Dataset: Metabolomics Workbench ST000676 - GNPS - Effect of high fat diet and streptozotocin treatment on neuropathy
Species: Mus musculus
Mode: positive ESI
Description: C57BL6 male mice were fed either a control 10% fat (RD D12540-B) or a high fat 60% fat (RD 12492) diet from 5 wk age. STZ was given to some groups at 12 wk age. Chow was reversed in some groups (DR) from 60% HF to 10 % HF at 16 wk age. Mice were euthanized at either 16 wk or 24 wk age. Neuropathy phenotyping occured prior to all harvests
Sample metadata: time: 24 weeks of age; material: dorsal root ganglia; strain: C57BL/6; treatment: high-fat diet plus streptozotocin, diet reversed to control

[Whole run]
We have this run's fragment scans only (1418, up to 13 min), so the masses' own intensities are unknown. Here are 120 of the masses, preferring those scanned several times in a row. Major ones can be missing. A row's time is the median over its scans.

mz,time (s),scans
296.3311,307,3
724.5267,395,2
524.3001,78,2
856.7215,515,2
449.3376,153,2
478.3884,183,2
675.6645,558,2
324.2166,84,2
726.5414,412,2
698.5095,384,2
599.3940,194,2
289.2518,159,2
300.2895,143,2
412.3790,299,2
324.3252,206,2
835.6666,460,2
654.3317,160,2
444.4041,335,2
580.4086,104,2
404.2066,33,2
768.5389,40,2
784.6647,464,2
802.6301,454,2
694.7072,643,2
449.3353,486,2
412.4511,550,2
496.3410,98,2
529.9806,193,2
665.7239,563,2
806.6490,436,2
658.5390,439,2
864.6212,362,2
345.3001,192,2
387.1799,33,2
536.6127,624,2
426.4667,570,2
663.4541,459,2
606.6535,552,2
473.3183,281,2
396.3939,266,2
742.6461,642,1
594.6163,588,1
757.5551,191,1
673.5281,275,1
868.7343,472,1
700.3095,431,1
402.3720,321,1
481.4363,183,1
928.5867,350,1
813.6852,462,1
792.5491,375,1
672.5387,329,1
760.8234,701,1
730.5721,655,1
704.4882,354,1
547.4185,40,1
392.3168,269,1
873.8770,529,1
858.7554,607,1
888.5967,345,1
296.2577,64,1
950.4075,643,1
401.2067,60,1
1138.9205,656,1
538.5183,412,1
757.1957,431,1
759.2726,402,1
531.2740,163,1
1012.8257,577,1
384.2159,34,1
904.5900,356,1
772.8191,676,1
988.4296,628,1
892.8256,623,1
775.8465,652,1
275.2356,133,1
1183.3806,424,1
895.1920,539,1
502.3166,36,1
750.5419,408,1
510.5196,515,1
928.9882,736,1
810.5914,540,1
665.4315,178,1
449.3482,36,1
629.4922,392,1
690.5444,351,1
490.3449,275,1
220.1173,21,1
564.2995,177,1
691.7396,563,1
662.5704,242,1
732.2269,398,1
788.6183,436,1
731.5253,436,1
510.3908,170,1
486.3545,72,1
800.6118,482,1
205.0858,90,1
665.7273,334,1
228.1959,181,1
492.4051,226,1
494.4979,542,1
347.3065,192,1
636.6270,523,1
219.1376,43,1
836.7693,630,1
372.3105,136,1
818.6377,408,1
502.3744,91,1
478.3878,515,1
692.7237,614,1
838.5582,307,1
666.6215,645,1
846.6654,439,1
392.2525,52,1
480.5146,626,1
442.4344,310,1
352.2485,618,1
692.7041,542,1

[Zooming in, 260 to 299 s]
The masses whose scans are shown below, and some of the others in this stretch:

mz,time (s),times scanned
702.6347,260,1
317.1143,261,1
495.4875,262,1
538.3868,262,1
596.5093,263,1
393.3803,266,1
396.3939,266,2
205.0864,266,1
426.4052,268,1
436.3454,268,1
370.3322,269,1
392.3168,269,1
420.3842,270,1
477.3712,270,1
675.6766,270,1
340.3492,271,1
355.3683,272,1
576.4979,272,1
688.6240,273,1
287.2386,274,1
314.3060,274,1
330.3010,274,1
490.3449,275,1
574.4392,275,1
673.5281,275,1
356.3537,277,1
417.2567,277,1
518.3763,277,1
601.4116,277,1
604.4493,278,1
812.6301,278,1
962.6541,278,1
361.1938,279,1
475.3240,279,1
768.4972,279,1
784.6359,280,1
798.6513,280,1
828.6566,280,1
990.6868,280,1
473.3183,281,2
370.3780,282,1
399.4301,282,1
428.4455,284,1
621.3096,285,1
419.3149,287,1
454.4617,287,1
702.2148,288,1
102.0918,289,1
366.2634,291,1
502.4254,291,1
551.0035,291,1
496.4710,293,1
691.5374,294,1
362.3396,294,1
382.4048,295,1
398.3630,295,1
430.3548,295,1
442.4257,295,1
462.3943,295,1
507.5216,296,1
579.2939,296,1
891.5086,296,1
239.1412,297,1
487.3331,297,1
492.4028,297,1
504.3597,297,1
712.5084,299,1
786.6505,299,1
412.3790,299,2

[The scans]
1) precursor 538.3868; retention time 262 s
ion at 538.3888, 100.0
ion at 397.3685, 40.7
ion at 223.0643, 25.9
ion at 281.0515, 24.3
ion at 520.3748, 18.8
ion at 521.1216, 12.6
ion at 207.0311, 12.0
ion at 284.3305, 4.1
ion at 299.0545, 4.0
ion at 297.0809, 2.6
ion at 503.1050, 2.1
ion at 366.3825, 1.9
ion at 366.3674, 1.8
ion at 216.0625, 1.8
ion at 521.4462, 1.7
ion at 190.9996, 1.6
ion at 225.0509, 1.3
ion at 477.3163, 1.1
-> Level 3: LPE 22:0 | C27H56NO7P | [M+H]+. Branching and the place of the chain on the backbone are not determined.
Fragment ions: 216.0625: C5H15NO6P+; 284.3305: C19H42N+; 397.3685: C25H49O3+; 520.3748: C27H55NO6P+ (H2O lost); 538.3888: C27H57NO7P+ precursor

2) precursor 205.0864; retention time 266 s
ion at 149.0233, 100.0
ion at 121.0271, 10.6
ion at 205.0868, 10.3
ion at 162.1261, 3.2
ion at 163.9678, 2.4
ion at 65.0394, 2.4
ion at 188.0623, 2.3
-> Likely Monobutyl phthalate, CCCCOC(=O)c1ccccc1C(=O)O or a close isomer (C12H14O4, [M+H-H2O]+).
Ranked candidates for C12H14O4 [M+H-H2O]+: Monobutyl phthalate, CCCCOC(=O)c1ccccc1C(=O)O, p=39%; something else, p=61%
Fragment ions: 149.0233: C8H5O3+ (C4H8 lost); 205.0868: C12H13O3+ precursor

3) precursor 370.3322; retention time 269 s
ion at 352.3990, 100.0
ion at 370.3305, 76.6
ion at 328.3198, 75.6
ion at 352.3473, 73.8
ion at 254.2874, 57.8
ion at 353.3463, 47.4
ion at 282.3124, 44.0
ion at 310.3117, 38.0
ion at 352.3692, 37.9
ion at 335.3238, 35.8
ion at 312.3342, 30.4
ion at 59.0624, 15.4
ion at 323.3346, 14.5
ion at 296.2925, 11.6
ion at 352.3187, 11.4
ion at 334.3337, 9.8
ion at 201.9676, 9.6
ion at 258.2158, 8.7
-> Composition C22H44NO3+; not identified further.

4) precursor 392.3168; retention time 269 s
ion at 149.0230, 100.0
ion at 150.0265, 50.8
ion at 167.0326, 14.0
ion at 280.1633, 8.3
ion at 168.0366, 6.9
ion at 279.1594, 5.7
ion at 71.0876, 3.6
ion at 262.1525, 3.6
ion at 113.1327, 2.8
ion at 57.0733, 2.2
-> Tentative composition C24H42NO3+. This spectrum alone may not be enough to confirm it.
Fragment ions: 149.0230: C8H5O3+

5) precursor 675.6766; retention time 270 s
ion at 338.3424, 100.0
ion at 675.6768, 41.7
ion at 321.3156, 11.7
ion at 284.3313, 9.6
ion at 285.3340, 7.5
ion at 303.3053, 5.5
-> Composition C44H87N2O2+; not identified further. Likely class: Fatty Acyls.
Fragment ions: 284.3313: C19H42N+; 303.3053: C22H39+; 321.3156: C22H41O+; 338.3424: C22H44NO+; 675.6768: C44H87N2O2+ precursor

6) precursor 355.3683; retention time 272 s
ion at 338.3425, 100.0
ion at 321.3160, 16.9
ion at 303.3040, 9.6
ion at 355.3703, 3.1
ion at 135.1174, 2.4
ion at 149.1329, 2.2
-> Composition C22H47N2O+; not identified further.
Fragment ions: 338.3425: C22H44NO+ (NH3 lost); 355.3703: C22H47N2O+ precursor

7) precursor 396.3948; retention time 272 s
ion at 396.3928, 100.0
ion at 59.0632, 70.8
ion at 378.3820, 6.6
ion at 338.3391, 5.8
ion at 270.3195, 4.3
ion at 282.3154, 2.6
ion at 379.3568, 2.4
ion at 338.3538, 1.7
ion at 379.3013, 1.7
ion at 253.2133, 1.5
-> Composition C24H50N3O+; not identified further. Another ion of the same compound would help confirm this.

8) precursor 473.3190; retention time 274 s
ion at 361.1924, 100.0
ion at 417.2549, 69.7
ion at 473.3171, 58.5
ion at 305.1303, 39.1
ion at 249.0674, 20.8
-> Tentative composition C29H46O3P+. Likely class: Benzene and substituted derivatives.
Fragment ions: 249.0674: C13H14O3P+; 305.1303: C17H22O3P+; 361.1924: C21H30O3P+; 417.2549: C25H38O3P+ (C4H8 lost); 473.3171: C29H46O3P+ precursor

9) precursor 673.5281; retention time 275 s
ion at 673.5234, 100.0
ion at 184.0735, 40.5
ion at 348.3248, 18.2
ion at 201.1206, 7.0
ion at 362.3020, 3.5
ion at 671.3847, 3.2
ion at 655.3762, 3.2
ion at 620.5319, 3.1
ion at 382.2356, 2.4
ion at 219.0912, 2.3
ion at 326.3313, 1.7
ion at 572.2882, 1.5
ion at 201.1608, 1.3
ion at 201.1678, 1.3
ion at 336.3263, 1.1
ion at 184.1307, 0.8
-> Lipid: SM 32:2;O2 (C37H73N2O6P, [M+H]+).
Fragment ions: 184.0735: C5H15NO4P+; 348.3248: C23H42NO+; 382.2356: C17H37NO6P+; 673.5234: C37H74N2O6P+ precursor

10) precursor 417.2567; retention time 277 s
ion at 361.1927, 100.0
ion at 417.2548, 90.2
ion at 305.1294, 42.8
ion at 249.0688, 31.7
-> Likely formula C25H37O3P ([M+H]+, ion C25H38O3P+). Likely class: Benzene and substituted derivatives.
Ranked candidates for C25H37O3P [M+H]+: CC(C)(C)c1ccc(OP(C)(=O)Oc2ccc(C(C)(C)C)cc2C(C)(C)C)cc1 (in silico), p=8%; Cc1ccc(OP(O)Oc2ccc(C(C)(C)C)cc2C(C)(C)C)c(C(C)(C)C)c1, p=5%; Cc1cc(C(C)(C)C)ccc1OP(O)Oc1ccc(C(C)(C)C)cc1C(C)(C)C, p=4%; something else, p=83%
Fragment ions: 249.0688: C13H14O3P+; 305.1294: C17H22O3P+; 361.1927: C21H30O3P+ (C4H8 lost); 417.2548: C25H38O3P+ precursor

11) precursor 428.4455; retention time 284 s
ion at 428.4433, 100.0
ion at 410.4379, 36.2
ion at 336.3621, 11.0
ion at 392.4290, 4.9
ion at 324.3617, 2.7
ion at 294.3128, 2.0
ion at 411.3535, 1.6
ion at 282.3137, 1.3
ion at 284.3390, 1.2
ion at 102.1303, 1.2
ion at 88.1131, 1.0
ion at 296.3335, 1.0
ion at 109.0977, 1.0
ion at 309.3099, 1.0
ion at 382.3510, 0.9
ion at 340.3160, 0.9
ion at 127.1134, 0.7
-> Candidate ion formulas, none certain: C27H58NO2+, score 0.89. If right, neutral C27H57NO2, [M+H]+. Assuming C27H58NO2+: fragments: 410.4379 C27H56NO+, 324.3617 C22H46N+.

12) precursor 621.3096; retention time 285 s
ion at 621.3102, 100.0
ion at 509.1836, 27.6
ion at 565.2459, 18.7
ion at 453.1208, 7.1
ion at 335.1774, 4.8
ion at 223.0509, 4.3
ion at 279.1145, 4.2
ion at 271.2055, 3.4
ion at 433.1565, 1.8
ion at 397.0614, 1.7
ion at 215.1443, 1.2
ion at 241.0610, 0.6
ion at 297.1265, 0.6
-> Likely formula C33H50O7P2 ([M+H]+, ion C33H51O7P2+). Likely class: Benzene and substituted derivatives.
Fragment ions: 215.1443: C15H19O+; 271.2055: C19H27O+; 279.1145: C15H20O3P+; 397.0614: C17H19O7P2+; 433.1565: C19H31O7P2+; 453.1208: C21H27O7P2+; 509.1836: C25H35O7P2+; 565.2459: C29H43O7P2+ (C4H8 lost); 621.3102: C33H51O7P2+ precursor

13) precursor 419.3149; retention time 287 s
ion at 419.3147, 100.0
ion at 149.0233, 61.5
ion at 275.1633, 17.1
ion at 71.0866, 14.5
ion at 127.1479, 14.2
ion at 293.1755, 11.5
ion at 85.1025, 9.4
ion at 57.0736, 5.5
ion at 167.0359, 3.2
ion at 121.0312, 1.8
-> Likely Diisononyl phthalate, CC(C)CCCCCCOC(=O)c1ccccc1C(=O)OCCCCCCC(C)C or a close isomer (C26H42O4, [M+H]+). Likely class: Benzene and substituted derivatives.
Fragment ions: 71.0866: C5H11+; 127.1479: C9H19+; 149.0233: C8H5O3+; 275.1633: C17H23O3+; 293.1755: C17H25O4+; 419.3147: C26H43O4+ precursor

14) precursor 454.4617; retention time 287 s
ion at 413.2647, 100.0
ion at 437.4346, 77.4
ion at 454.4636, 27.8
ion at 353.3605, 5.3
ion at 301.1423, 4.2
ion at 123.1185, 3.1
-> Tentative composition C29H60NO2+.

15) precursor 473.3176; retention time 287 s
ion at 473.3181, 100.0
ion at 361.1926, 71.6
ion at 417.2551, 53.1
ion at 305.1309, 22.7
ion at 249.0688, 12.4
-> Tentative composition C29H46O3P+.
Fragment ions: 305.1309: C17H22O3P+; 361.1926: C21H30O3P+; 417.2551: C25H38O3P+ (C4H8 lost); 473.3181: C29H46O3P+ precursor

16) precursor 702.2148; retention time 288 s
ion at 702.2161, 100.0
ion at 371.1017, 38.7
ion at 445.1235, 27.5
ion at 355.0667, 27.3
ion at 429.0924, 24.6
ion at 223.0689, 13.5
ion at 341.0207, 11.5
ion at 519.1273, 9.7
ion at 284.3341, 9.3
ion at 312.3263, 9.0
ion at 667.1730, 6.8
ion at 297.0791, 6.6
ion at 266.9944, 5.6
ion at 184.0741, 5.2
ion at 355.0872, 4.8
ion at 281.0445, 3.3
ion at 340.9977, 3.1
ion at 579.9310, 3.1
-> Likely siloxane background ion.

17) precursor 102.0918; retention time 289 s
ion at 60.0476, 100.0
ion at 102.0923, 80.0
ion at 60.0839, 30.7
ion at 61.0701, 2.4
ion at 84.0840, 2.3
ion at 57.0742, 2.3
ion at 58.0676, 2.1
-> Tentative composition C5H12NO+.

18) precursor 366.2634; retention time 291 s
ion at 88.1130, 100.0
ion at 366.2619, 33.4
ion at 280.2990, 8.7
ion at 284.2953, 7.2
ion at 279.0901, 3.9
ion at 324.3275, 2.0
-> Tentative composition C21H36NO4+. A better scan would help confirm this.
Fragment ions: 88.1130: C5H14N+; 366.2619: C21H36NO4+ precursor

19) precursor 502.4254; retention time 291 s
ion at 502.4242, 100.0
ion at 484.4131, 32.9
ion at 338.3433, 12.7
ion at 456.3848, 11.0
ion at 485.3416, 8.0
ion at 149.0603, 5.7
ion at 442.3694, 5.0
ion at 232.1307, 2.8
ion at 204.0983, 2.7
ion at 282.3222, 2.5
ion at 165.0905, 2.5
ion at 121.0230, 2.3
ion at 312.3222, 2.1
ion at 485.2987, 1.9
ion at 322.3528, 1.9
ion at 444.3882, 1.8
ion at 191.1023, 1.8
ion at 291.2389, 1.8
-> Tentative composition C32H56NO3+.
Ranked candidates for C32H55NO3 [M+H]+: CCCCN(C)C(=O)CCCCCCCC1CC2CC(=O)CCC2(C)C2CCC3(C)C(O)CCC3C12, p=7%; 3-phenyl-2-(tricosanoylamino)propanoic acid, CCCCCCCCCCCCCCCCCCCCCCC(=O)NC(Cc1ccccc1)C(=O)O (in silico), p=7%; CC(C)CCNC(=O)CCCCCCCC1CC2CC(=O)CCC2(C)C2CCC3(C)C(O)CCC3C12, p=4%; something else, p=82%
Fragment ions: 149.0603: C9H9O2+; 165.0905: C10H13O2+; 338.3433: C22H44NO+; 442.3694: C29H48NO2+ (C3H8O lost); 456.3848: C30H50NO2+ (C2H6O lost); 484.4131: C32H54NO2+ (H2O lost); 502.4242: C32H56NO3+ precursor

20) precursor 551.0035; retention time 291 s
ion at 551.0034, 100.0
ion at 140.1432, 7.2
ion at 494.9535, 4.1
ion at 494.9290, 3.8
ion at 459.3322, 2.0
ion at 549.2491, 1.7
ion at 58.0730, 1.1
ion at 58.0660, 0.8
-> Fragments with one fitting formula: 140.1432 C9H18N+, 58.0660 C3H8N+.

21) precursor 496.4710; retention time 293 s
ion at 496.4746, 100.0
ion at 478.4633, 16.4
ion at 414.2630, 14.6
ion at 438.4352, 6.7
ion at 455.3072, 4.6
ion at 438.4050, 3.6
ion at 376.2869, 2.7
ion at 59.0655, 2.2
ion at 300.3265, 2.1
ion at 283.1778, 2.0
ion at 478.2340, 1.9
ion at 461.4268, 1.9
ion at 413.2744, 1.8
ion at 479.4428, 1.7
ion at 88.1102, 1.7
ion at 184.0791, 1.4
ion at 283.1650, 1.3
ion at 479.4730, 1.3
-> Tentative composition C31H62NO3+.

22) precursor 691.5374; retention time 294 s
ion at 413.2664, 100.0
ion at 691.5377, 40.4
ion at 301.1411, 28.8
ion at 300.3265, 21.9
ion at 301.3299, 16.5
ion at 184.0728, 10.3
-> Candidate ion formulas, none certain: C37H76N2O7P+, score 0.27; C39H71N4O6+, score 0.08.

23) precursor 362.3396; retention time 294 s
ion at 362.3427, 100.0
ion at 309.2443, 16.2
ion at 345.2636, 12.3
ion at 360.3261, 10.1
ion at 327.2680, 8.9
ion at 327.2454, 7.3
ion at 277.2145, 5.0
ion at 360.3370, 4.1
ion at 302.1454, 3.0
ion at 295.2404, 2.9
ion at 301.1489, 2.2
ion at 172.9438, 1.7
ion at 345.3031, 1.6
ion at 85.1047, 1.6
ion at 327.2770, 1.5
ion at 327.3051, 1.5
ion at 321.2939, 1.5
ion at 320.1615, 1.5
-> Tentative composition C22H45NNaO+. Another ion of the same compound would help confirm this.

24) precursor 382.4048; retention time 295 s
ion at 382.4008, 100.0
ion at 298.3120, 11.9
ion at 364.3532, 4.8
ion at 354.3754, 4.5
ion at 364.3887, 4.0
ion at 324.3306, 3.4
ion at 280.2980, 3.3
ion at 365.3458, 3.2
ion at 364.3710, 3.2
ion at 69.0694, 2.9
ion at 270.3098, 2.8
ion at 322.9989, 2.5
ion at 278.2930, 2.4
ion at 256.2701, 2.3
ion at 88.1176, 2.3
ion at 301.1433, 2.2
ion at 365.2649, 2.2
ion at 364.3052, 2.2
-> Mass differences fit C2H4 to 354.3754. Fragments with one fitting formula: 69.0694 C5H9+.

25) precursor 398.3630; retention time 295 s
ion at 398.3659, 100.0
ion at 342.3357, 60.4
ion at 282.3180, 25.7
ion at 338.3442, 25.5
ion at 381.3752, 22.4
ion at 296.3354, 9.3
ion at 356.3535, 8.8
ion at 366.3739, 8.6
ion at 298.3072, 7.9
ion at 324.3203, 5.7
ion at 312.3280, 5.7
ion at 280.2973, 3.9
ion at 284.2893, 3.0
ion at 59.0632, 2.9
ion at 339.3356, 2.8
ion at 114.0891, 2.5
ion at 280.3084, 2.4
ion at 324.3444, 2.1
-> Tentative composition C24H48NO3+. A better scan would help confirm this.
Fragment ions: 312.3280: C20H42NO+ (C4H6O2 lost); 338.3442: C22H44NO+ (C2H4O2 lost); 342.3357: C21H44NO2+ (C3H4O lost); 356.3535: C22H46NO2+ (C2H2O lost); 398.3659: C24H48NO3+ precursor

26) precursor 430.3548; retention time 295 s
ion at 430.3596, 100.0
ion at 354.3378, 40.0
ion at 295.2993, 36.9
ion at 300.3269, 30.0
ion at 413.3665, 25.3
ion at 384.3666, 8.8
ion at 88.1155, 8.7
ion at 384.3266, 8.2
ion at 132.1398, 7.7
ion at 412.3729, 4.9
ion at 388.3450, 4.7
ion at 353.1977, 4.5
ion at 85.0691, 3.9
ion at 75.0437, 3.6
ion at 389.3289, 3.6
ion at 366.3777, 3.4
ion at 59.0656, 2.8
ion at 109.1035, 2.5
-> Candidate ion formulas, none certain: C24H48NO5+, score 0.38. Mass differences fit C2H2O to 388.3450. Fragments with one fitting formula: 75.0437 C3H7O2+.

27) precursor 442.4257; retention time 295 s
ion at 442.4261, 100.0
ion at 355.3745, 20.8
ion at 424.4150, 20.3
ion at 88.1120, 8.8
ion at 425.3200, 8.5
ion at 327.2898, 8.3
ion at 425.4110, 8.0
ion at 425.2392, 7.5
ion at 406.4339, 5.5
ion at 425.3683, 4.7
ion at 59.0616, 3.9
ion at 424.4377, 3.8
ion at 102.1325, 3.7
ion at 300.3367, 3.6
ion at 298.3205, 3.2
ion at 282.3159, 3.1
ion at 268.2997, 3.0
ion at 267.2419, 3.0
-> Likely formula C27H55NO3 ([M+H]+, ion C27H56NO3+).

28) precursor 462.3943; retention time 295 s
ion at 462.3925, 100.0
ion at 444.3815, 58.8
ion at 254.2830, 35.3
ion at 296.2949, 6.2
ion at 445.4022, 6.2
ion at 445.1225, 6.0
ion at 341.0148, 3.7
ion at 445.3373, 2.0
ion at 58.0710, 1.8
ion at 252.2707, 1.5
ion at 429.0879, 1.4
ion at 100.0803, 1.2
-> Likely formula C29H51NO3 ([M+H]+, ion C29H52NO3+).
Fragment ions: 254.2830: C17H36N+; 296.2949: C19H38NO+; 444.3815: C29H50NO2+ (H2O lost); 462.3925: C29H52NO3+ precursor

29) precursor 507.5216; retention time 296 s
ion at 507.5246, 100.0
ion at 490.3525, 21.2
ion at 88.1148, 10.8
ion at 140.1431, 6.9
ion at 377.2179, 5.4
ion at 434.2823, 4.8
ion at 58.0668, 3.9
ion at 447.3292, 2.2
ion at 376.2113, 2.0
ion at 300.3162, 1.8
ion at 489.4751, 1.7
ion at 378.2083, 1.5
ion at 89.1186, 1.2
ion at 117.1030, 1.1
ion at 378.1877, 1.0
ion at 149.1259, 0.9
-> Fragments with one fitting formula: 140.1431 C9H18N+, 117.1030 C5H13N2O+.

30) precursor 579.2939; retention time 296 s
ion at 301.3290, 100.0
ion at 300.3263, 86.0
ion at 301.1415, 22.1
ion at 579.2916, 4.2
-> Tentative composition C32H44NaO8+. A better scan would help confirm this. Much of the strong signal is not assigned to this ion.

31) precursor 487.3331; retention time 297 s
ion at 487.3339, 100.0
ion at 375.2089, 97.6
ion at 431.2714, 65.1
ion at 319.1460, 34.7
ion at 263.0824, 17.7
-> Likely formula C30H47O3P ([M+H]+, ion C30H48O3P+). Likely class: Benzene and substituted derivatives.
Ranked candidates for C30H47O3P [M+H]+: CCP(=O)(Oc1ccc(C(C)(C)C)cc1C(C)(C)C)Oc1ccc(C(C)(C)C)cc1C(C)(C)C (in silico), p=8%; bis(2,4-ditert-butyl-6-methylphenyl) hydrogen phosphite, Cc1cc(C(C)(C)C)cc(C(C)(C)C)c1OP(O)Oc1c(C)cc(C(C)(C)C)cc1C(C)(C)C, p=6%; bis(2,4-ditert-butylphenyl) ethyl phosphite, CCOP(Oc1ccc(C(C)(C)C)cc1C(C)(C)C)Oc1ccc(C(C)(C)C)cc1C(C)(C)C, p=4%; bis(2,6-ditert-butyl-4-methylphenyl) hydrogen phosphite, Cc1cc(C(C)(C)C)c(OP(O)Oc2c(C(C)(C)C)cc(C)cc2C(C)(C)C)c(C(C)(C)C)c1, p=4%; something else, p=78%
Fragment ions: 263.0824: C14H16O3P+; 319.1460: C18H24O3P+; 375.2089: C22H32O3P+; 431.2714: C26H40O3P+ (C4H8 lost); 487.3339: C30H48O3P+ precursor

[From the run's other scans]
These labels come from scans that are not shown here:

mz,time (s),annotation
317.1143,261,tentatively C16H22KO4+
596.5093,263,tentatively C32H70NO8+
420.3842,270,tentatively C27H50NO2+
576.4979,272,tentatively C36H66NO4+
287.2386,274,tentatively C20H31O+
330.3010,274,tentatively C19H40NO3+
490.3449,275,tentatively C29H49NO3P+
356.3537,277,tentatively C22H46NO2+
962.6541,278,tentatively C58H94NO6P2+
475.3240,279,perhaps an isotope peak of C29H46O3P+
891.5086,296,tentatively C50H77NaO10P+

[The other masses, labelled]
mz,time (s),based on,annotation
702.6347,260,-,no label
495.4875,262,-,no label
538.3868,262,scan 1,"LPE 22:0, C27H56NO7P [M+H]+"
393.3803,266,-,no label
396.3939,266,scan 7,probably C24H50N3O+
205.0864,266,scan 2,"likely Monobutyl phthalate or an isomer, C12H14O4 [M+H-H2O]+, usually a lab contaminant"
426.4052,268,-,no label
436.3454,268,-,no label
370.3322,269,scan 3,probably C22H44NO3+
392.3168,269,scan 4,tentatively C24H42NO3+
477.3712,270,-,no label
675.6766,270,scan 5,C44H87N2O2+
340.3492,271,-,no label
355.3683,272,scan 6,C22H47N2O+
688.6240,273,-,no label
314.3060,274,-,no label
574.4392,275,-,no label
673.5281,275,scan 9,"SM 32:2;O2, C37H73N2O6P [M+H]+"
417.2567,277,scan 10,probably C25H37O3P [M+H]+
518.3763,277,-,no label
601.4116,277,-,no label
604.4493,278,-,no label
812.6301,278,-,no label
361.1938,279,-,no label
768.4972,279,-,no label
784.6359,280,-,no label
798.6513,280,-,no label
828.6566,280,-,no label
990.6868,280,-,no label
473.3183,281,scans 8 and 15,tentatively C29H46O3P+
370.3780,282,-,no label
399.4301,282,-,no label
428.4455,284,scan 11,no label
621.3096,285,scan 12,probably C33H50O7P2 [M+H]+
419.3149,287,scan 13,"likely Diisononyl phthalate or an isomer, C26H42O4 [M+H]+, usually a lab contaminant"
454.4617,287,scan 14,tentatively C29H60NO2+
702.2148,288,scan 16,probably a siloxane background ion
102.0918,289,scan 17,tentatively C5H12NO+
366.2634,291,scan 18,tentatively C21H36NO4+
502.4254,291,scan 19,tentatively C32H56NO3+
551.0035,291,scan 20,no label
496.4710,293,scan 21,tentatively C31H62NO3+
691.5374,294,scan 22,no label
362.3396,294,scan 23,tentatively C22H45NNaO+
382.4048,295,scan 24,no label
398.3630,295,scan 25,tentatively C24H48NO3+
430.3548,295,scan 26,no label
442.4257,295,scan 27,probably C27H55NO3 [M+H]+
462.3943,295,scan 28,probably C29H51NO3 [M+H]+
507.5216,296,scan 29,no label
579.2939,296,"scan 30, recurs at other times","tentatively C32H44NaO8+ (the spectrum may be mixed) (perhaps background, or a peak's tail)"
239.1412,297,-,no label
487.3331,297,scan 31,probably C30H47O3P [M+H]+
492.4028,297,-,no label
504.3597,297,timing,probably [M+NH4]+ of the molecule that gives 487.3331 (C30H47O3P)
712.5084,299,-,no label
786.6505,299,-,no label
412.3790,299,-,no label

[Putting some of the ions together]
- At 297 s, 2 masses probably come from one molecule, C30H47O3P: 487.3331 [M+H]+ and 504.3597 [M+NH4]+.